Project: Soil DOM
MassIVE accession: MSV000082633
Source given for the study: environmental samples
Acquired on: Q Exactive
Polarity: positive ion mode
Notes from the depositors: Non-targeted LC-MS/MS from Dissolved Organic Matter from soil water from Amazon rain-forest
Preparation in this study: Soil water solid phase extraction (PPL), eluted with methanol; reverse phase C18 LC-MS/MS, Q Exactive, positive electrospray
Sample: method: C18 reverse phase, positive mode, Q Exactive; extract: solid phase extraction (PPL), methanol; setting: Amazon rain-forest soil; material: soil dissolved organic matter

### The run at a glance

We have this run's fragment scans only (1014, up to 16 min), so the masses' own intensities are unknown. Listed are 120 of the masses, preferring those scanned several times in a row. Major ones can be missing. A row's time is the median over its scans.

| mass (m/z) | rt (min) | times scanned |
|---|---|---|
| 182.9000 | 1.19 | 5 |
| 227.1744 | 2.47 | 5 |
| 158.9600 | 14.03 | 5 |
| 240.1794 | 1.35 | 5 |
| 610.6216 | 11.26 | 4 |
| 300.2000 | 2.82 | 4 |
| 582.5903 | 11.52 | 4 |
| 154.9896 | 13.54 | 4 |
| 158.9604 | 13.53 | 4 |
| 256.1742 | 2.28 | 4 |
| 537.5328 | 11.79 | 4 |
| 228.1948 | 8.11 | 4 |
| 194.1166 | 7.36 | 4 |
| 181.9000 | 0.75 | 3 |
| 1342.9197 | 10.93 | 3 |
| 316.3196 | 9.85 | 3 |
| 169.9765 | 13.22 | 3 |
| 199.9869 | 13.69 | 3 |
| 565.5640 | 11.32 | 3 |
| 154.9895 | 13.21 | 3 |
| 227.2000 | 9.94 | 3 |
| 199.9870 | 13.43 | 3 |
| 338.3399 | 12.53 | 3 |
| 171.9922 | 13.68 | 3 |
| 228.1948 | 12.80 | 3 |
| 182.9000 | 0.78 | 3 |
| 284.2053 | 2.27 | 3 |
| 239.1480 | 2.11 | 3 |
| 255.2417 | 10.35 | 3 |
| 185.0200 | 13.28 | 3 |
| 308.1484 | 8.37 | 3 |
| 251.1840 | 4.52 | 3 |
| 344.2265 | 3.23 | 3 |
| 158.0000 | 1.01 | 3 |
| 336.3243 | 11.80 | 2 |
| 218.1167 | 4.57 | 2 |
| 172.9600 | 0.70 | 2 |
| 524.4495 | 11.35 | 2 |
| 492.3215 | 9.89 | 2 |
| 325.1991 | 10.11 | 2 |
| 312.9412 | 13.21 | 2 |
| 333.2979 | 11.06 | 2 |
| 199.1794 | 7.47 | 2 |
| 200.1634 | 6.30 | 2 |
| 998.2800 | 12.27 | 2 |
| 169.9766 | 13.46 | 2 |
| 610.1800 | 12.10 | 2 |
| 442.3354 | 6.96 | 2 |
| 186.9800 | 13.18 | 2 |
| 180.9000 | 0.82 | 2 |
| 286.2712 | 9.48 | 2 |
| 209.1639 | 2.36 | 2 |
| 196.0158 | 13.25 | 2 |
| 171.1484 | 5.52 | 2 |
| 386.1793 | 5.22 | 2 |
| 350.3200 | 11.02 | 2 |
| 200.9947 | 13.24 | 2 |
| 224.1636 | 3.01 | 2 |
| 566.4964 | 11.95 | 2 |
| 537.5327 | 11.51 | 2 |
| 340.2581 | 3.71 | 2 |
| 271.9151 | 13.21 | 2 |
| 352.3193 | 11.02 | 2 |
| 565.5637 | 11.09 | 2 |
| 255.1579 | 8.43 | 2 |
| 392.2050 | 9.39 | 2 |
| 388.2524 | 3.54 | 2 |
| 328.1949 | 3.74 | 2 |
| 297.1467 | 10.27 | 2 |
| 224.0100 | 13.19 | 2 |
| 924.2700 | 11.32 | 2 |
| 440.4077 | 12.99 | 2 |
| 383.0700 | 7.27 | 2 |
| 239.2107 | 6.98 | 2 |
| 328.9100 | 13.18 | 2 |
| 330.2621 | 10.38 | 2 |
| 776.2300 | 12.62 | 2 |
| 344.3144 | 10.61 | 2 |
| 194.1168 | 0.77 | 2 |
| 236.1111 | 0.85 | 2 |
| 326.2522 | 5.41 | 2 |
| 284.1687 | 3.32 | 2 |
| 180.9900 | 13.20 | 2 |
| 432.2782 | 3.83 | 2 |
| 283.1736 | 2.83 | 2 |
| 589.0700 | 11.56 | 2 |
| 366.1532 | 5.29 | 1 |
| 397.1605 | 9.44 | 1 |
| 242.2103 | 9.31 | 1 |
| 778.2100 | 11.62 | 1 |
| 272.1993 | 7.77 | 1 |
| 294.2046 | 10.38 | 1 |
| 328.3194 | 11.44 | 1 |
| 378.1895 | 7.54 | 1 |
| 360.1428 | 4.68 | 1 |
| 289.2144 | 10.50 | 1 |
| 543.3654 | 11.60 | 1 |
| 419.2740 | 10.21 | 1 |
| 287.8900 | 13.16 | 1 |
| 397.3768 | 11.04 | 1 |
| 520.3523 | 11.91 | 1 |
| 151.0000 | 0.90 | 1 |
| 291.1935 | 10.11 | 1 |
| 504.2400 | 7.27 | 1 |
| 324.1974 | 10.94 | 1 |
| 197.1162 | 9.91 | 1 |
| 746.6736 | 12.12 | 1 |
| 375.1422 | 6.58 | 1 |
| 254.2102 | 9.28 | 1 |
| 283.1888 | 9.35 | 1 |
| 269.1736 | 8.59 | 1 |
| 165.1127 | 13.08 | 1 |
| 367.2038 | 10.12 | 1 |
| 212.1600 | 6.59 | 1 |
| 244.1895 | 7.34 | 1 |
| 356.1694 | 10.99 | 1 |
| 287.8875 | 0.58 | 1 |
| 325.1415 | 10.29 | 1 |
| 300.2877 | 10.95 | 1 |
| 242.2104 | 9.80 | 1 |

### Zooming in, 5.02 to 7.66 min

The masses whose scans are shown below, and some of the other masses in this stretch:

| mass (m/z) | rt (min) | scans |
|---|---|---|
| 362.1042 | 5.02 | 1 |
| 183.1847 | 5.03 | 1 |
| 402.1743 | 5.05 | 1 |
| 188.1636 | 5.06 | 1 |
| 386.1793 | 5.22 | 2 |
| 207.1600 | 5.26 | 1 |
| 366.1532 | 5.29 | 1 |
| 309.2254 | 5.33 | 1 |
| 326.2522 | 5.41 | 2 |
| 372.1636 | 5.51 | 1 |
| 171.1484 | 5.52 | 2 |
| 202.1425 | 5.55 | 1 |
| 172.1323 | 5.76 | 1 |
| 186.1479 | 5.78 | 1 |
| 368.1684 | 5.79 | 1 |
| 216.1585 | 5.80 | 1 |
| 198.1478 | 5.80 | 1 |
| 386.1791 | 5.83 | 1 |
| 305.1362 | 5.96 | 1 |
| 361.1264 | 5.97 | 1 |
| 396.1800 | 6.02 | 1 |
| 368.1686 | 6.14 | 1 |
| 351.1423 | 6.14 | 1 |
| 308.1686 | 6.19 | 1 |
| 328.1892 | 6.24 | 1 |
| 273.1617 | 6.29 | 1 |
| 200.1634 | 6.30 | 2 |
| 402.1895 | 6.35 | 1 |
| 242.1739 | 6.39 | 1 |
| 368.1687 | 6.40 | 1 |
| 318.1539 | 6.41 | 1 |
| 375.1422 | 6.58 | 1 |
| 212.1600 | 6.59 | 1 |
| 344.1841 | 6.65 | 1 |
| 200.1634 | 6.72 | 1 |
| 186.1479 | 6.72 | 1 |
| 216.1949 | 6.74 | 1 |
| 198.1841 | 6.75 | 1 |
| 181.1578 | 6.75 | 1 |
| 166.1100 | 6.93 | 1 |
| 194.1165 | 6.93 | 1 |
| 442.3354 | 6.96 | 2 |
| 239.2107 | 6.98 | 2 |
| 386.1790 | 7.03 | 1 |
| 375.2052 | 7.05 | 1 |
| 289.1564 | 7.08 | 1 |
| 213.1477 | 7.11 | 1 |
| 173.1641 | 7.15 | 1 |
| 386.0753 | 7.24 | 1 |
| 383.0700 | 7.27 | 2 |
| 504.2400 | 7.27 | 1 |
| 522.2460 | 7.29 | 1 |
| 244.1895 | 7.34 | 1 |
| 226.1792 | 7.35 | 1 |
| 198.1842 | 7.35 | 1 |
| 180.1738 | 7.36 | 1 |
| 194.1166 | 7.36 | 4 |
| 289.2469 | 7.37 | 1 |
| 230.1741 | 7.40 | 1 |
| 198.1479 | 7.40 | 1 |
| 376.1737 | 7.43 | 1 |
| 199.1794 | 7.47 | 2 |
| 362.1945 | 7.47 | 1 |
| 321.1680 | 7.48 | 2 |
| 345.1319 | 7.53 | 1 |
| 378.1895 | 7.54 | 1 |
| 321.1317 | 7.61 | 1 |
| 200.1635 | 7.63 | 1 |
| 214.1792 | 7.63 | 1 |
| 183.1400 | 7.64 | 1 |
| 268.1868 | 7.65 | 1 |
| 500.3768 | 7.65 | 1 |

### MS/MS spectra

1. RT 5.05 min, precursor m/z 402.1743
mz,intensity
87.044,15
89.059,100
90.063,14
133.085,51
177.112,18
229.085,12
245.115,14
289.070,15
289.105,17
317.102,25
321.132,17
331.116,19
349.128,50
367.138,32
Likely formula C18H24O9 ([M+NH4]+, ion C18H28NO9+). (p = 0.93).
Peaks:
- 87.044 C4H7O2+
- 89.059 C4H9O2+
- 133.085 C6H13O3+
- 177.112 C8H17O4+
- 289.070 C15H13O6+
- 289.105 C16H17O5+
- 321.132 C17H21O6+
- 331.116 C18H19O6+
- 349.128 C18H21O7+ (loss of 2 H2O + NH3)
- 367.138 C18H23O8+ (loss of H2O + NH3)

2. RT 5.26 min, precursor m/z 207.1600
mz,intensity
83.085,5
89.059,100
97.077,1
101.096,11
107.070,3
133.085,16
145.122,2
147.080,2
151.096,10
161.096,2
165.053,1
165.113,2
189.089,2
By mass alone: 133.085 C6H13O3+, 101.096 C6H13O+, 89.059 C4H9O2+. Possible markers: 133.085 (polyethylene glycol unit), 89.059 (polyethylene glycol unit).

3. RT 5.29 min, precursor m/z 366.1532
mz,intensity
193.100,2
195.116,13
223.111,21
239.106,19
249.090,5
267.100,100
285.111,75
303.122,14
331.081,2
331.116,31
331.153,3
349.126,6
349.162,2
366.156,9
Likely formula C18H20O7 ([M+NH4]+, ion C18H24NO7+). (p = 0.99).
Peaks:
- 195.116 C15H15+ (loss of C3H9NO7)
- 223.111 C16H15O+
- 239.106 C16H15O2+
- 249.090 C17H13O2+
- 267.100 C17H15O3+
- 285.111 C17H17O4+
- 303.122 C17H19O5+ (loss of CH5NO2)
- 331.116 C18H19O6+ (loss of H2O + NH3)
- 349.126 C18H21O7+ (loss of NH3)
- 366.156 C18H24NO7+ precursor

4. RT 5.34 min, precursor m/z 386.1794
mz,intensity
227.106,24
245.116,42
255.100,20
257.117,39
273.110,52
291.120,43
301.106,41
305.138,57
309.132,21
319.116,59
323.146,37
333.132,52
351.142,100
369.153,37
Likely formula C18H24O8 ([M+NH4]+, ion C18H28NO8+). (p = 0.95).
Peaks:
- 227.106 C15H15O2+
- 245.116 C15H17O3+
- 255.100 C16H15O3+
- 257.117 C16H17O3+
- 301.106 C17H17O5+
- 305.138 C17H21O5+
- 309.132 C16H21O6+ (loss of C2H7NO2)
- 319.116 C17H19O6+
- 333.132 C18H21O6+ (loss of 2 H2O + NH3)
- 351.142 C18H23O7+ (loss of H2O + NH3)
- 369.153 C18H25O8+ (loss of NH3)

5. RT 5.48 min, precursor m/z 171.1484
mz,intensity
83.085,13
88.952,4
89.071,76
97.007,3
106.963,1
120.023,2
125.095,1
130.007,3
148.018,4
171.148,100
Likely formula C9H18N2O ([M+H]+, ion C9H19N2O+). (p = 0.94).
Peaks:
- 83.085 C6H11+ (loss of C3H8N2O)
- 89.071 C3H9N2O+ (loss of C6H10)
- 171.148 C9H19N2O+ precursor
Candidates for C9H18N2O [M+H]+, with the chance of each:
- 2-amino-N-cyclohexylpropanamide, CC(N)C(=O)NC1CCCCC1 0.08
- 2-(methylamino)-N-(1-methylcyclopentyl)acetamide, CNCC(=O)NC1(C)CCCC1 0.04
- 1-Cyclohexyl-3-ethylurea, CCNC(=O)NC1CCCCC1 0.04
- none of these 0.84

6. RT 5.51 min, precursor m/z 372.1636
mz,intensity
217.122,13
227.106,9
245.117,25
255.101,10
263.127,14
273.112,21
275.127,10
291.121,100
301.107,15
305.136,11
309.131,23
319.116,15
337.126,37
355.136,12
Likely formula C17H22O8 ([M+NH4]+, ion C17H26NO8+). (p = 0.93).
Peaks:
- 217.122 C14H17O2+ (loss of C3H9NO6)
- 227.106 C15H15O2+
- 245.117 C15H17O3+
- 255.101 C16H15O3+
- 263.127 C15H19O4+ (loss of C2H7NO4)
- 273.112 C16H17O4+
- 275.127 C16H19O4+
- 291.121 C16H19O5+
- 301.107 C17H17O5+
- 309.131 C16H21O6+ (loss of CH5NO2)
- 319.116 C17H19O6+ (loss of 2 H2O + NH3)
- 337.126 C17H21O7+ (loss of H2O + NH3)
- 355.136 C17H23O8+ (loss of NH3)

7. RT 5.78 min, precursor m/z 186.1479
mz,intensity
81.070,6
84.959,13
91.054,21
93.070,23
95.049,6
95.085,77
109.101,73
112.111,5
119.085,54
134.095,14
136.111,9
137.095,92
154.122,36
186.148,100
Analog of gabapentin (NCC1(CC(=O)O)CCCCC1); mass difference +14.0157, +CH2. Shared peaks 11, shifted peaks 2. Formula C10H19NO2, [M+H]+. The scaffold is a hypothesis.
Peaks:
- 81.070 C6H9+ (loss of C4H11NO2)
- 91.054 C7H7+
- 93.070 C7H9+
- 95.085 C7H11+ (loss of C3H9NO2)
- 109.101 C8H13+ (loss of C2H7NO2)
- 112.111 C7H14N+ (loss of C3H6O2)
- 119.085 C9H11+
- 136.111 C9H14N+
- 137.095 C9H13O+
- 154.122 C9H16NO+ (loss of CH4O)
- 186.148 C10H20NO2+ precursor

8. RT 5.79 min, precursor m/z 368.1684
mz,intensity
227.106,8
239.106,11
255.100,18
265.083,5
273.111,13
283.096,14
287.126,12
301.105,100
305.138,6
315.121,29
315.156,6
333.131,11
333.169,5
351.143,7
Likely formula C18H22O7 ([M+NH4]+, ion C18H26NO7+). (p = 0.99).
Peaks:
- 227.106 C15H15O2+
- 239.106 C16H15O2+
- 255.100 C16H15O3+
- 273.111 C16H17O4+
- 283.096 C17H15O4+
- 287.126 C17H19O4+
- 301.105 C17H17O5+
- 305.138 C17H21O5+ (loss of CH5NO2)
- 315.121 C18H19O5+ (loss of 2 H2O + NH3)
- 333.131 C18H21O6+ (loss of H2O + NH3)
- 351.143 C18H23O7+ (loss of NH3)

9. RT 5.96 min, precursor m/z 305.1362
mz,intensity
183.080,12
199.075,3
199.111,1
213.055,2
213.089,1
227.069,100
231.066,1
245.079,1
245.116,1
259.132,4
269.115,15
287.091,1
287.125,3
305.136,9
Best formula C17H20O5 as [M+H]+; not identified further.
Peaks:
- 183.080 C13H11O+ (loss of C4H10O4)
- 227.069 C14H11O3+
- 269.115 C17H17O3+ (loss of 2 H2O)
- 305.136 C17H21O5+ precursor

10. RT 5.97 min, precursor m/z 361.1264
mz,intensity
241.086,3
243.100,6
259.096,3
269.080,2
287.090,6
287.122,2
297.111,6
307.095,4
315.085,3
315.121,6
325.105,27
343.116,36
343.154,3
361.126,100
Likely formula C19H20O7 ([M+H]+, ion C19H21O7+). (p = 0.84).
Peaks:
- 243.100 C15H15O3+ (loss of C4H6O4)
- 259.096 C15H15O4+ (loss of C4H6O3)
- 269.080 C16H13O4+ (loss of C3H8O3)
- 287.090 C16H15O5+ (loss of C3H6O2)
- 297.111 C18H17O4+ (loss of CH2O2 + H2O)
- 307.095 C19H15O4+ (loss of 3 H2O)
- 315.085 C17H15O6+ (loss of C2H6O)
- 315.121 C18H19O5+ (loss of CH2O2)
- 325.105 C19H17O5+ (loss of 2 H2O)
- 343.116 C19H19O6+ (loss of H2O)
- 361.126 C19H21O7+ precursor

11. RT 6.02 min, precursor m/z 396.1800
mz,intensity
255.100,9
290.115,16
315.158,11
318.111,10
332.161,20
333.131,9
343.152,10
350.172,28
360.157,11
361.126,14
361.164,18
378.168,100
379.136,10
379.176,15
Best ion formula, uncertain: C23H26NO5+. (p = 0.51).
Peaks:
- 255.100 C16H15O3+ (loss of C7H11NO2)
- 315.158 C19H23O4+ (loss of C4H3NO)
- 318.111 C20H16NO3+
- 332.161 C19H24O5+•
- 343.152 C20H23O5+ (loss of C3H3N)
- 350.172 C22H24NO3+ (loss of CH2O2)
- 360.157 C23H22NO3+ (loss of 2 H2O)
- 378.168 C23H24NO4+ (loss of H2O)
- 379.176 C23H25NO4+•

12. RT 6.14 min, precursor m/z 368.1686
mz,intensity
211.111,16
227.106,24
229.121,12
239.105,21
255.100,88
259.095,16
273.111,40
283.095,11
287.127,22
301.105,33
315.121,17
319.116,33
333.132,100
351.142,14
The ion is C18H26NO7+. (p = 1.00).
Peaks:
- 211.111 C15H15O+
- 227.106 C15H15O2+
- 229.121 C15H17O2+ (loss of C3H9NO5)
- 239.105 C16H15O2+
- 255.100 C16H15O3+
- 259.095 C15H15O4+
- 273.111 C16H17O4+
- 283.095 C17H15O4+
- 287.127 C17H19O4+
- 301.105 C17H17O5+
- 315.121 C18H19O5+ (loss of 2 H2O + NH3)
- 319.116 C17H19O6+
- 333.132 C18H21O6+ (loss of H2O + NH3)
- 351.142 C18H23O7+ (loss of NH3)

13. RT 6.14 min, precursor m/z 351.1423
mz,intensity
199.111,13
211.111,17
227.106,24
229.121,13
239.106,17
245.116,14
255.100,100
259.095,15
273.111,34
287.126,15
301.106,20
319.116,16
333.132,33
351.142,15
Likely formula C18H22O7 ([M+H]+, ion C18H23O7+). (p = 0.90).
Peaks:
- 199.111 C14H15O+ (loss of C4H8O6)
- 211.111 C15H15O+ (loss of C3H8O6)
- 227.106 C15H15O2+ (loss of C3H8O5)
- 229.121 C15H17O2+ (loss of C3H6O5)
- 239.106 C16H15O2+
- 245.116 C15H17O3+ (loss of C3H6O4)
- 255.100 C16H15O3+
- 259.095 C15H15O4+ (loss of C3H8O3)
- 273.111 C16H17O4+ (loss of C2H6O3)
- 287.126 C17H19O4+ (loss of CH2O2 + H2O)
- 301.106 C17H17O5+
- 319.116 C17H19O6+ (loss of CH4O)
- 333.132 C18H21O6+ (loss of H2O)
- 351.142 C18H23O7+ precursor

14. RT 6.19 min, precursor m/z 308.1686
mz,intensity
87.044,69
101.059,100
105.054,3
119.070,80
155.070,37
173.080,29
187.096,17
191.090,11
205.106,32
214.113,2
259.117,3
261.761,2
The ion is C13H26NO7+. (p = 1.00). Class: Carboxylic acids and derivatives.
Peaks:
- 87.044 C4H7O2+
- 101.059 C5H9O2+
- 119.070 C5H11O3+ (loss of C8H15NO4)
- 155.070 C8H11O3+
- 173.080 C8H13O4+ (loss of C5H13NO3)
- 187.096 C9H15O4+ (loss of C4H11NO3)
- 191.090 C8H15O5+ (loss of C5H11NO2)
- 205.106 C9H17O5+ (loss of C4H9NO2)

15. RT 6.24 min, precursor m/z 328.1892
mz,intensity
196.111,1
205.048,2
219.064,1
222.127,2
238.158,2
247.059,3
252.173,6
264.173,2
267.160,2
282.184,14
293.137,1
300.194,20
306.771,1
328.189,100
The ion is C20H26NO3+. (p = 1.00).
Peaks:
- 196.111 C14H14N+ (loss of C6H12O3)
- 222.127 C16H16N+ (loss of C4H10O3)
- 238.158 C17H20N+ (loss of C3H6O3)
- 252.173 C18H22N+ (loss of C2H4O3)
- 264.173 C19H22N+ (loss of CH2O2 + H2O)
- 267.160 C18H21NO+•
- 282.184 C19H24NO+ (loss of CH2O2)
- 300.194 C19H26NO2+ (loss of CO)
- 328.189 C20H26NO3+ precursor

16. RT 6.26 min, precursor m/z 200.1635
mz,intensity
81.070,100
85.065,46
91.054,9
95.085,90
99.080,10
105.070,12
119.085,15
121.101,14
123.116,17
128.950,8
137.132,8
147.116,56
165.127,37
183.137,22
The ion is C11H22NO2+. (p = 0.96).
Peaks:
- 81.070 C6H9+ (loss of C5H13NO2)
- 85.065 C5H9O+ (loss of C6H13NO)
- 91.054 C7H7+
- 95.085 C7H11+ (loss of C4H11NO2)
- 99.080 C6H11O+ (loss of C5H11NO)
- 105.070 C8H9+
- 119.085 C9H11+
- 121.101 C9H13+
- 123.116 C9H15+ (loss of C2H7NO2)
- 137.132 C10H17+ (loss of CH5NO2)
- 147.116 C11H15+ (loss of 2 H2O + NH3)
- 165.127 C11H17O+ (loss of H2O + NH3)
- 183.137 C11H19O2+ (loss of NH3)

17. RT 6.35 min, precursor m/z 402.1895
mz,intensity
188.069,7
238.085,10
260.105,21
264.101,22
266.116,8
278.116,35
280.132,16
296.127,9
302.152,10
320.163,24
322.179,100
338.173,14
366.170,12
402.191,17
Likely formula C22H27NO6 ([M+H]+, ion C22H28NO6+). (p = 0.95).
Peaks:
- 188.069 C11H10NO2+
- 238.085 C15H12NO2+ (loss of C7H16O4)
- 266.116 C17H16NO2+ (loss of C5H12O4)
- 280.132 C18H18NO2+ (loss of C4H10O4)
- 296.127 C18H18NO3+ (loss of C4H10O3)
- 302.152 C21H20NO+
- 320.163 C21H22NO2+
- 322.179 C21H24NO2+ (loss of CH4O4)
- 338.173 C21H24NO3+ (loss of CH2O2 + H2O)
- 366.170 C22H24NO4+ (loss of 2 H2O)
- 402.191 C22H28NO6+ precursor

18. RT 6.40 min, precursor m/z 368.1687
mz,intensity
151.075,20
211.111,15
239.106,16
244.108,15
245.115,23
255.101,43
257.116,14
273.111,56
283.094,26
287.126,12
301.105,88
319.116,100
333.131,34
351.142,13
Likely formula C18H22O7 ([M+NH4]+, ion C18H26NO7+). (p = 0.96).
Peaks:
- 151.075 C9H11O2+
- 211.111 C15H15O+
- 239.106 C16H15O2+
- 244.108 C15H16O3+•
- 245.115 C15H17O3+ (loss of C3H9NO4)
- 255.101 C16H15O3+
- 257.116 C16H17O3+
- 273.111 C16H17O4+
- 283.094 C17H15O4+
- 287.126 C17H19O4+
- 301.105 C17H17O5+
- 319.116 C17H19O6+
- 333.131 C18H21O6+ (loss of H2O + NH3)
- 351.142 C18H23O7+ (loss of NH3)

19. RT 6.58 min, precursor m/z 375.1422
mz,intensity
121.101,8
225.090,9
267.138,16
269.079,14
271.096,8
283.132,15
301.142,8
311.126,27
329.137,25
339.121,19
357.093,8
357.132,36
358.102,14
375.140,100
Tentatively CC(C)C1=C(O)C2=C(C=C3C(O)CCC4(C)C(=O)OC(C2O)C34)C(=O)C1=O (C20H22O7, [M+H]+). (p = 0.61).
Peaks:
- 121.101 C9H13+
- 225.090 C15H13O2+ (loss of C5H10O5)
- 269.079 C16H13O4+ (loss of C4H10O3)
- 271.096 C16H15O4+ (loss of C4H8O3)
- 283.132 C18H19O3+ (loss of C2H4O4)
- 301.142 C18H21O4+ (loss of C2H2O3)
- 311.126 C19H19O4+ (loss of CH2O2 + H2O)
- 329.137 C19H21O5+ (loss of CH2O2)
- 339.121 C20H19O5+ (loss of 2 H2O)
- 357.132 C20H21O6+ (loss of H2O)
- 375.140 C20H23O7+ precursor
Candidates for C20H22O7 [M+H]+, with the chance of each:
- CC(C)C1=C(O)C2=C(C=C3C(O)CCC4(C)C(=O)OC(C2O)C34)C(=O)C1=O 0.61
- 5alpha-Hydroxytriptonide, CC(C)C12OC1C1OC13C1(OC1CC1(O)C4=C(CCC13C)C(=O)OC4)C2=O 0.05
- CC1C2CC34COC(=O)C3CC=CC4C13CC(C1=CC(=O)OC1O)OC3O2 0.05
- none of these 0.29

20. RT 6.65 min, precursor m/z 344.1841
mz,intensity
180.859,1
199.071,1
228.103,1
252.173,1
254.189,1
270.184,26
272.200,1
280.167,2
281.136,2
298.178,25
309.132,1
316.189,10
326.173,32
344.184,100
The ion is C20H26NO4+. (p = 1.00).
Peaks:
- 252.173 C18H22N+ (loss of C2H4O4)
- 270.184 C18H24NO+ (loss of C2H2O3)
- 298.178 C19H24NO2+ (loss of CH2O2)
- 316.189 C19H26NO3+ (loss of CO)
- 326.173 C20H24NO3+ (loss of H2O)
- 344.184 C20H26NO4+ precursor

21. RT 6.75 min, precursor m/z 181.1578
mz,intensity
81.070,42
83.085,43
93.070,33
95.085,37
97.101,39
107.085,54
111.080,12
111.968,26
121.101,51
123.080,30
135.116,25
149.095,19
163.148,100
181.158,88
The ion is C12H21O+. (p = 1.00).
Peaks:
- 81.070 C6H9+ (loss of C6H12O)
- 83.085 C6H11+ (loss of C6H10O)
- 93.070 C7H9+ (loss of C5H12O)
- 95.085 C7H11+ (loss of C5H10O)
- 97.101 C7H13+ (loss of C5H8O)
- 107.085 C8H11+ (loss of C4H10O)
- 111.080 C7H11O+ (loss of C5H10)
- 121.101 C9H13+ (loss of C3H8O)
- 123.080 C8H11O+ (loss of C4H10)
- 135.116 C10H15+ (loss of C2H6O)
- 163.148 C12H19+ (loss of H2O)
- 181.158 C12H21O+ precursor

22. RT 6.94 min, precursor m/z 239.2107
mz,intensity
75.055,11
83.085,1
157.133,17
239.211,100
Likely formula C14H26N2O ([M+H]+, ion C14H27N2O+). (p = 0.96).
Peaks:
- 75.055 C2H7N2O+ (loss of C12H20)
- 83.085 C6H11+ (loss of C8H16N2O)
- 157.133 C8H17N2O+ (loss of C6H10)
- 239.211 C14H27N2O+ precursor

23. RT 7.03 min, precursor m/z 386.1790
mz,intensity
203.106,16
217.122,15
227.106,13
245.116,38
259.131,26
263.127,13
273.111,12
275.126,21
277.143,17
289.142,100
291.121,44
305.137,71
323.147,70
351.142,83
Likely formula C18H24O8 ([M+NH4]+, ion C18H28NO8+). (p = 0.99).
Peaks:
- 203.106 C13H15O2+ (loss of C5H13NO6)
- 217.122 C14H17O2+ (loss of C4H11NO6)
- 227.106 C15H15O2+
- 245.116 C15H17O3+
- 263.127 C15H19O4+ (loss of C3H9NO4)
- 273.111 C16H17O4+
- 275.126 C16H19O4+
- 277.143 C16H21O4+ (loss of C2H7NO4)
- 289.142 C17H21O4+
- 291.121 C16H19O5+
- 305.137 C17H21O5+
- 323.147 C17H23O6+ (loss of CH5NO2)
- 351.142 C18H23O7+ (loss of H2O + NH3)
Candidates for C18H24O8 [M+NH4]+, with the chance of each:
- CCCC1CC(C(=O)O)=C(C(=O)O)CC(CC)CC(C(=O)O)=C1C(=O)O 0.07
- CC1C(=O)OC2CC34C5OC(=O)C3(OC(O)C4C(C(C)(C)C)C5O)C21O 0.07
- none of these 0.86

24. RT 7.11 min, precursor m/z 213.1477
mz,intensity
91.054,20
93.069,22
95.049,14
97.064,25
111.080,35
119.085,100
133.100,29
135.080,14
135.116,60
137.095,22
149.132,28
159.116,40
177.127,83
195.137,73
Likely formula C12H20O3 ([M+H]+, ion C12H21O3+). (p = 0.88).
Peaks:
- 91.054 C7H7+
- 93.069 C7H9+ (loss of C5H12O3)
- 95.049 C6H7O+ (loss of C6H14O2)
- 97.064 C6H9O+ (loss of C6H12O2)
- 111.080 C7H11O+ (loss of C5H10O2)
- 119.085 C9H11+
- 133.100 C10H13+
- 135.080 C9H11O+
- 135.116 C10H15+ (loss of C2H6O3)
- 137.095 C9H13O+ (loss of C3H8O2)
- 149.132 C11H17+ (loss of CH2O2 + H2O)
- 159.116 C12H15+ (loss of 3 H2O)
- 177.127 C12H17O+ (loss of 2 H2O)
- 195.137 C12H19O2+ (loss of H2O)

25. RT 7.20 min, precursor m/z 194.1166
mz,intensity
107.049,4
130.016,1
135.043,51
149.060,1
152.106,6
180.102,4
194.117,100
The ion is C11H16NO2+. (p = 0.99).
Peaks:
- 107.049 C7H7O+ (loss of C4H9NO)
- 135.043 C8H7O2+ (loss of C3H9N)
- 152.106 C9H14NO+ (loss of C2H2O)
- 180.102 C10H14NO2+ (loss of CH2)
- 194.117 C11H16NO2+ precursor
Candidates for C11H16NO2 [M]+, with the chance of each:
- (4-carboxyphenyl)methyl-trimethylazanium, C[N+](C)(C)Cc1ccc(C(=O)O)cc1 0.15
- C[N+](C)(C)CC(=O)c1ccc(O)cc1 (in silico) 0.07
- none of these 0.78

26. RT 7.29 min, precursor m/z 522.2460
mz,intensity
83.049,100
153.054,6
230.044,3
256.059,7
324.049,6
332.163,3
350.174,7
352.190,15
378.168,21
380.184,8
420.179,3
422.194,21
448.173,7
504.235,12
The ion is C30H36NO7+. (p = 0.95).
Peaks:
- 83.049 C5H7O+
- 153.054 C8H9O3+
- 256.059 C14H10NO4+
- 324.049 C17H10NO6+ (loss of C13H26O)
- 350.174 C22H24NO3+ (loss of C8H12O4)
- 352.190 C22H26NO3+ (loss of C8H10O4)
- 378.168 C23H24NO4+ (loss of C7H12O3)
- 380.184 C23H26NO4+ (loss of C7H10O3)
- 422.194 C25H28NO5+ (loss of C5H8O2)
- 448.173 C26H26NO6+ (loss of C4H10O)
- 504.235 C30H34NO6+ (loss of H2O)

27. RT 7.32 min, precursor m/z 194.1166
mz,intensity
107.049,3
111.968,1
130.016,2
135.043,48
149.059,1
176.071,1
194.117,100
The ion is C11H16NO2+. (p = 0.99).
Peaks:
- 107.049 C7H7O+ (loss of C4H9NO)
- 135.043 C8H7O2+ (loss of C3H9N)
- 194.117 C11H16NO2+ precursor

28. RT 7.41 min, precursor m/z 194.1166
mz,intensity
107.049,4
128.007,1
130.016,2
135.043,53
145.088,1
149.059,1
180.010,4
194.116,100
The ion is C11H16NO2+. (p = 0.99).
Peaks:
- 107.049 C7H7O+ (loss of C4H9NO)
- 135.043 C8H7O2+ (loss of C3H9N)
- 194.116 C11H16NO2+ precursor

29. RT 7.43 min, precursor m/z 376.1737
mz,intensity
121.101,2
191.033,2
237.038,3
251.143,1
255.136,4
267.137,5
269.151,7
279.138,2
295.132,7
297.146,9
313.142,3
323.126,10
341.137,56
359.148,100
Likely formula C20H22O6 ([M+NH4]+, ion C20H26NO6+). (p = 0.99).
Peaks:
- 267.137 C18H19O2+ (loss of C2H7NO4)
- 295.132 C19H19O3+
- 297.146 C19H21O3+ (loss of CH5NO3)
- 323.126 C20H19O4+ (loss of 2 H2O + NH3)
- 341.137 C20H21O5+ (loss of H2O + NH3)
- 359.148 C20H23O6+ (loss of NH3)

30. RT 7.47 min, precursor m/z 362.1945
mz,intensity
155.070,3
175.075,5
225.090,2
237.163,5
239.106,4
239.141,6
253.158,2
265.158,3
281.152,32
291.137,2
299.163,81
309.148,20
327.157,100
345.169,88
Likely formula C20H24O5 ([M+NH4]+, ion C20H28NO5+). (p = 0.94).
Peaks:
- 175.075 C11H11O2+ (loss of C9H17NO3)
- 237.163 C18H21+ (loss of C2H7NO5)
- 239.141 C17H19O+ (loss of C3H9NO4)
- 281.152 C19H21O2+
- 299.163 C19H23O3+ (loss of CH5NO2)
- 309.148 C20H21O3+ (loss of 2 H2O + NH3)
- 327.157 C20H23O4+ (loss of H2O + NH3)
- 345.169 C20H25O5+ (loss of NH3)

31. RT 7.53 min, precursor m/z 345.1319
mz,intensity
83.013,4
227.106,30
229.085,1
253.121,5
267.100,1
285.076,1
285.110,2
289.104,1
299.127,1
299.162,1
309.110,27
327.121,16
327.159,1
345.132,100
The ion is C19H21O6+. (p = 1.00).
Peaks:
- 83.013 C4H3O2+
- 227.106 C15H15O2+ (loss of C4H6O4)
- 253.121 C17H17O2+ (loss of C2H4O4)
- 285.110 C17H17O4+ (loss of C2H4O2)
- 309.110 C19H17O4+ (loss of 2 H2O)
- 327.121 C19H19O5+ (loss of H2O)
- 345.132 C19H21O6+ precursor

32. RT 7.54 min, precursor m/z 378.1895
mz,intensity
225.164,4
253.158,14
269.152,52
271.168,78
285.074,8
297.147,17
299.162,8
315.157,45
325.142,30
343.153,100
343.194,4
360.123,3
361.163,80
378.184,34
Likely formula C20H24O6 ([M+NH4]+, ion C20H28NO6+). (p = 0.93).
Peaks:
- 225.164 C17H21+ (loss of C3H7NO6)
- 253.158 C18H21O+ (loss of C2H7NO5)
- 269.152 C18H21O2+ (loss of C2H7NO4)
- 271.168 C18H23O2+ (loss of C2H5NO4)
- 297.147 C19H21O3+
- 299.162 C19H23O3+ (loss of CH5NO3)
- 315.157 C19H23O4+ (loss of CH5NO2)
- 325.142 C20H21O4+ (loss of 2 H2O + NH3)
- 343.153 C20H23O5+ (loss of H2O + NH3)
- 361.163 C20H25O6+ (loss of NH3)

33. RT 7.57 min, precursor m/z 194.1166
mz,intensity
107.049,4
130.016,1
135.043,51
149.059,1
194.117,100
The ion is C11H16NO2+. (p = 0.99).
Peaks:
- 107.049 C7H7O+ (loss of C4H9NO)
- 135.043 C8H7O2+ (loss of C3H9N)
- 194.117 C11H16NO2+ precursor

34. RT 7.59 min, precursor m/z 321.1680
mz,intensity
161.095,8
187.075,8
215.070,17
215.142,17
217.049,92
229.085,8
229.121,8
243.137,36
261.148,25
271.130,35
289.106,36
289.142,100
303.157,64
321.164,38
The ion is C18H25O5+. (p = 0.96).
Peaks:
- 161.095 C11H13O+ (loss of C7H12O4)
- 187.075 C12H11O2+ (loss of C6H14O3)
- 215.142 C15H19O+ (loss of C3H6O4)
- 229.121 C15H17O2+ (loss of C3H8O3)
- 243.137 C16H19O2+ (loss of C2H6O3)
- 261.148 C16H21O3+ (loss of C2H4O2)
- 289.142 C17H21O4+ (loss of CH4O)
- 303.157 C18H23O4+ (loss of H2O)

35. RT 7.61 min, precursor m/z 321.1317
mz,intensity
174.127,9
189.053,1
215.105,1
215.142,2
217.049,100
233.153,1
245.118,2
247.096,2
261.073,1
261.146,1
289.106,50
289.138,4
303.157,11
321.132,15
Likely formula C17H20O6 ([M+H]+, ion C17H21O6+). (p = 0.93).
Peaks:
- 217.049 C12H9O4+ (loss of C5H12O2)
- 289.106 C16H17O5+ (loss of CH4O)
- 321.132 C17H21O6+ precursor

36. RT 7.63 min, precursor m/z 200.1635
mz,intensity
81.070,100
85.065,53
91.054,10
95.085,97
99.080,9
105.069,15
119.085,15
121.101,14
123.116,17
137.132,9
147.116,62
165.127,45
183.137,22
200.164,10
The ion is C11H22NO2+. (p = 0.96).
Peaks:
- 81.070 C6H9+ (loss of C5H13NO2)
- 85.065 C5H9O+ (loss of C6H13NO)
- 91.054 C7H7+
- 95.085 C7H11+ (loss of C4H11NO2)
- 99.080 C6H11O+ (loss of C5H11NO)
- 105.069 C8H9+
- 119.085 C9H11+
- 121.101 C9H13+
- 123.116 C9H15+ (loss of C2H7NO2)
- 137.132 C10H17+ (loss of CH5NO2)
- 147.116 C11H15+ (loss of 2 H2O + NH3)
- 165.127 C11H17O+ (loss of H2O + NH3)
- 183.137 C11H19O2+ (loss of NH3)
- 200.164 C11H22NO2+ precursor

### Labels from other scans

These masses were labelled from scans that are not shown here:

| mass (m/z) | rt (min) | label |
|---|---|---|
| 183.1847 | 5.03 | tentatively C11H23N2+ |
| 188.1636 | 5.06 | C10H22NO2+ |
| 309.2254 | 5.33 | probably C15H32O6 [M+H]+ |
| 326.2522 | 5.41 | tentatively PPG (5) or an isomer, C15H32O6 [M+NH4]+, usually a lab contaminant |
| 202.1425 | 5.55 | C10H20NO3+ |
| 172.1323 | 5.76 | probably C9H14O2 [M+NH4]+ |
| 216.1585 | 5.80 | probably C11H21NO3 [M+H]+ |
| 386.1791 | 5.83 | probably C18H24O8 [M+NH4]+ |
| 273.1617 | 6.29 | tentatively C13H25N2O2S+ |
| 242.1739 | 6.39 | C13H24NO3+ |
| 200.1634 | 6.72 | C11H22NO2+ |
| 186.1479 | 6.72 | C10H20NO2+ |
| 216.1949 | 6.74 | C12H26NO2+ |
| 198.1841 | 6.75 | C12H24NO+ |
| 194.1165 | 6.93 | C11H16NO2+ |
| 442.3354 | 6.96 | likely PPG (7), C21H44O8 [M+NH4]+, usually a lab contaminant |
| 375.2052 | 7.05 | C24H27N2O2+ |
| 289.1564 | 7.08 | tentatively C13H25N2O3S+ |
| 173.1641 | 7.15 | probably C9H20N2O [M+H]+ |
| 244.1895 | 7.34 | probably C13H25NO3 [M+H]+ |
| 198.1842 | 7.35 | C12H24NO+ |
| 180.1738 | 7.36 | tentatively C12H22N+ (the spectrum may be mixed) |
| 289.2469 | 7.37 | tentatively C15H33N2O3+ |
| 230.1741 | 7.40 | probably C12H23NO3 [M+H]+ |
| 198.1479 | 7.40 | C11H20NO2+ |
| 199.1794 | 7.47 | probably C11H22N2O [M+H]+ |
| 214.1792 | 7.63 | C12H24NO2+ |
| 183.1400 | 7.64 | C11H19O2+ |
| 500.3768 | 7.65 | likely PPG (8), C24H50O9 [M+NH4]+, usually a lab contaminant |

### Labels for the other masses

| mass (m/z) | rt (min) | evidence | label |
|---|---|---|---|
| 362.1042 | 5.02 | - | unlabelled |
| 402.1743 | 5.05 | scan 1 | probably C18H24O9 [M+NH4]+ |
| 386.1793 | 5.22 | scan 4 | probably C18H24O8 [M+NH4]+ |
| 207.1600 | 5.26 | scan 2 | unlabelled |
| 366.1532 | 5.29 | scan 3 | probably C18H20O7 [M+NH4]+ |
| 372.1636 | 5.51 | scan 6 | probably C17H22O8 [M+NH4]+ |
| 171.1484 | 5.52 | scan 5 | probably C9H18N2O [M+H]+ |
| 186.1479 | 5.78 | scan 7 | probably C10H19NO2 [M+H]+ |
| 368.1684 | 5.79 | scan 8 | probably C18H22O7 [M+NH4]+ |
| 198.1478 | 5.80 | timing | probably [M+H-H2O]+ of the molecule that gives 216.1585 (C11H21NO3) |
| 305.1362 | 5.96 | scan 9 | probably C17H20O5 [M+H]+ |
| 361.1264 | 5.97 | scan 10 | probably C19H20O7 [M+H]+ |
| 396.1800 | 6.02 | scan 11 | tentatively C23H26NO5+ |
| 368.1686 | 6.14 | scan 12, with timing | probably [M+NH4]+ of the molecule that gives 351.1423 (C18H22O7) |
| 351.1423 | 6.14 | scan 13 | probably C18H22O7 [M+H]+ |
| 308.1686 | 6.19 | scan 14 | C13H26NO7+ |
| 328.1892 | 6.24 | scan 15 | C20H26NO3+ |
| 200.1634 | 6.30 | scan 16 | C11H22NO2+ |
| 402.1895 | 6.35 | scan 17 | probably C22H27NO6 [M+H]+ |
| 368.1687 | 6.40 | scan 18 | probably C18H22O7 [M+NH4]+ |
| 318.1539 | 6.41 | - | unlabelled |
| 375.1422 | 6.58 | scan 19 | tentatively CC(C)C1=C(O)C2=C(C=C3C(O)CCC4(C)C(=O)OC(C2O)C34)C(=O)C1=O, C20H22O7 [M+H]+ |
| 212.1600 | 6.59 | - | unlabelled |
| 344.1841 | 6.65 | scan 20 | C20H26NO4+ |
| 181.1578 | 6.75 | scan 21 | C12H21O+ |
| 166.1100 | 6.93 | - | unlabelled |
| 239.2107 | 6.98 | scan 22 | probably C14H26N2O [M+H]+ |
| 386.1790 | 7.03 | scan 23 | probably C18H24O8 [M+NH4]+ |
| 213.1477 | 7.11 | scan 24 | probably C12H20O3 [M+H]+ |
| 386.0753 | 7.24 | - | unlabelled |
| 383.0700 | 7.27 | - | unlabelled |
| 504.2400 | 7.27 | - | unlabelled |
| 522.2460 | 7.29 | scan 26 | C30H36NO7+ |
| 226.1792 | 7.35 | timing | probably [M+H-H2O]+ of the molecule that gives 244.1895 (C13H25NO3) |
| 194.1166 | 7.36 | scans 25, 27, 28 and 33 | C11H16NO2+ |
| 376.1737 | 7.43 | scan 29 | probably C20H22O6 [M+NH4]+ |
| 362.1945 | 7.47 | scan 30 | probably C20H24O5 [M+NH4]+ |
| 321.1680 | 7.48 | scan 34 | C18H25O5+ |
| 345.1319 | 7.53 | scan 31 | C19H21O6+ |
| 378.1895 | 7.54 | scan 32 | probably C20H24O6 [M+NH4]+ |
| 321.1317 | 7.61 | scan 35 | probably C17H20O6 [M+H]+ |
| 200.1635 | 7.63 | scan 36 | C11H22NO2+ |
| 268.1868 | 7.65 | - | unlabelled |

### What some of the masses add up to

- At 5.80 min, 2 masses probably come from one molecule, C11H21NO3: 216.1585 [M+H]+ and 198.1478 [M+H-H2O]+.
- At 6.14 min, 2 masses probably come from one molecule, C18H22O7: 351.1423 [M+H]+ and 368.1686 [M+NH4]+.
- At 7.34 min, 2 masses probably come from one molecule, C13H25NO3: 244.1895 [M+H]+ and 226.1792 [M+H-H2O]+.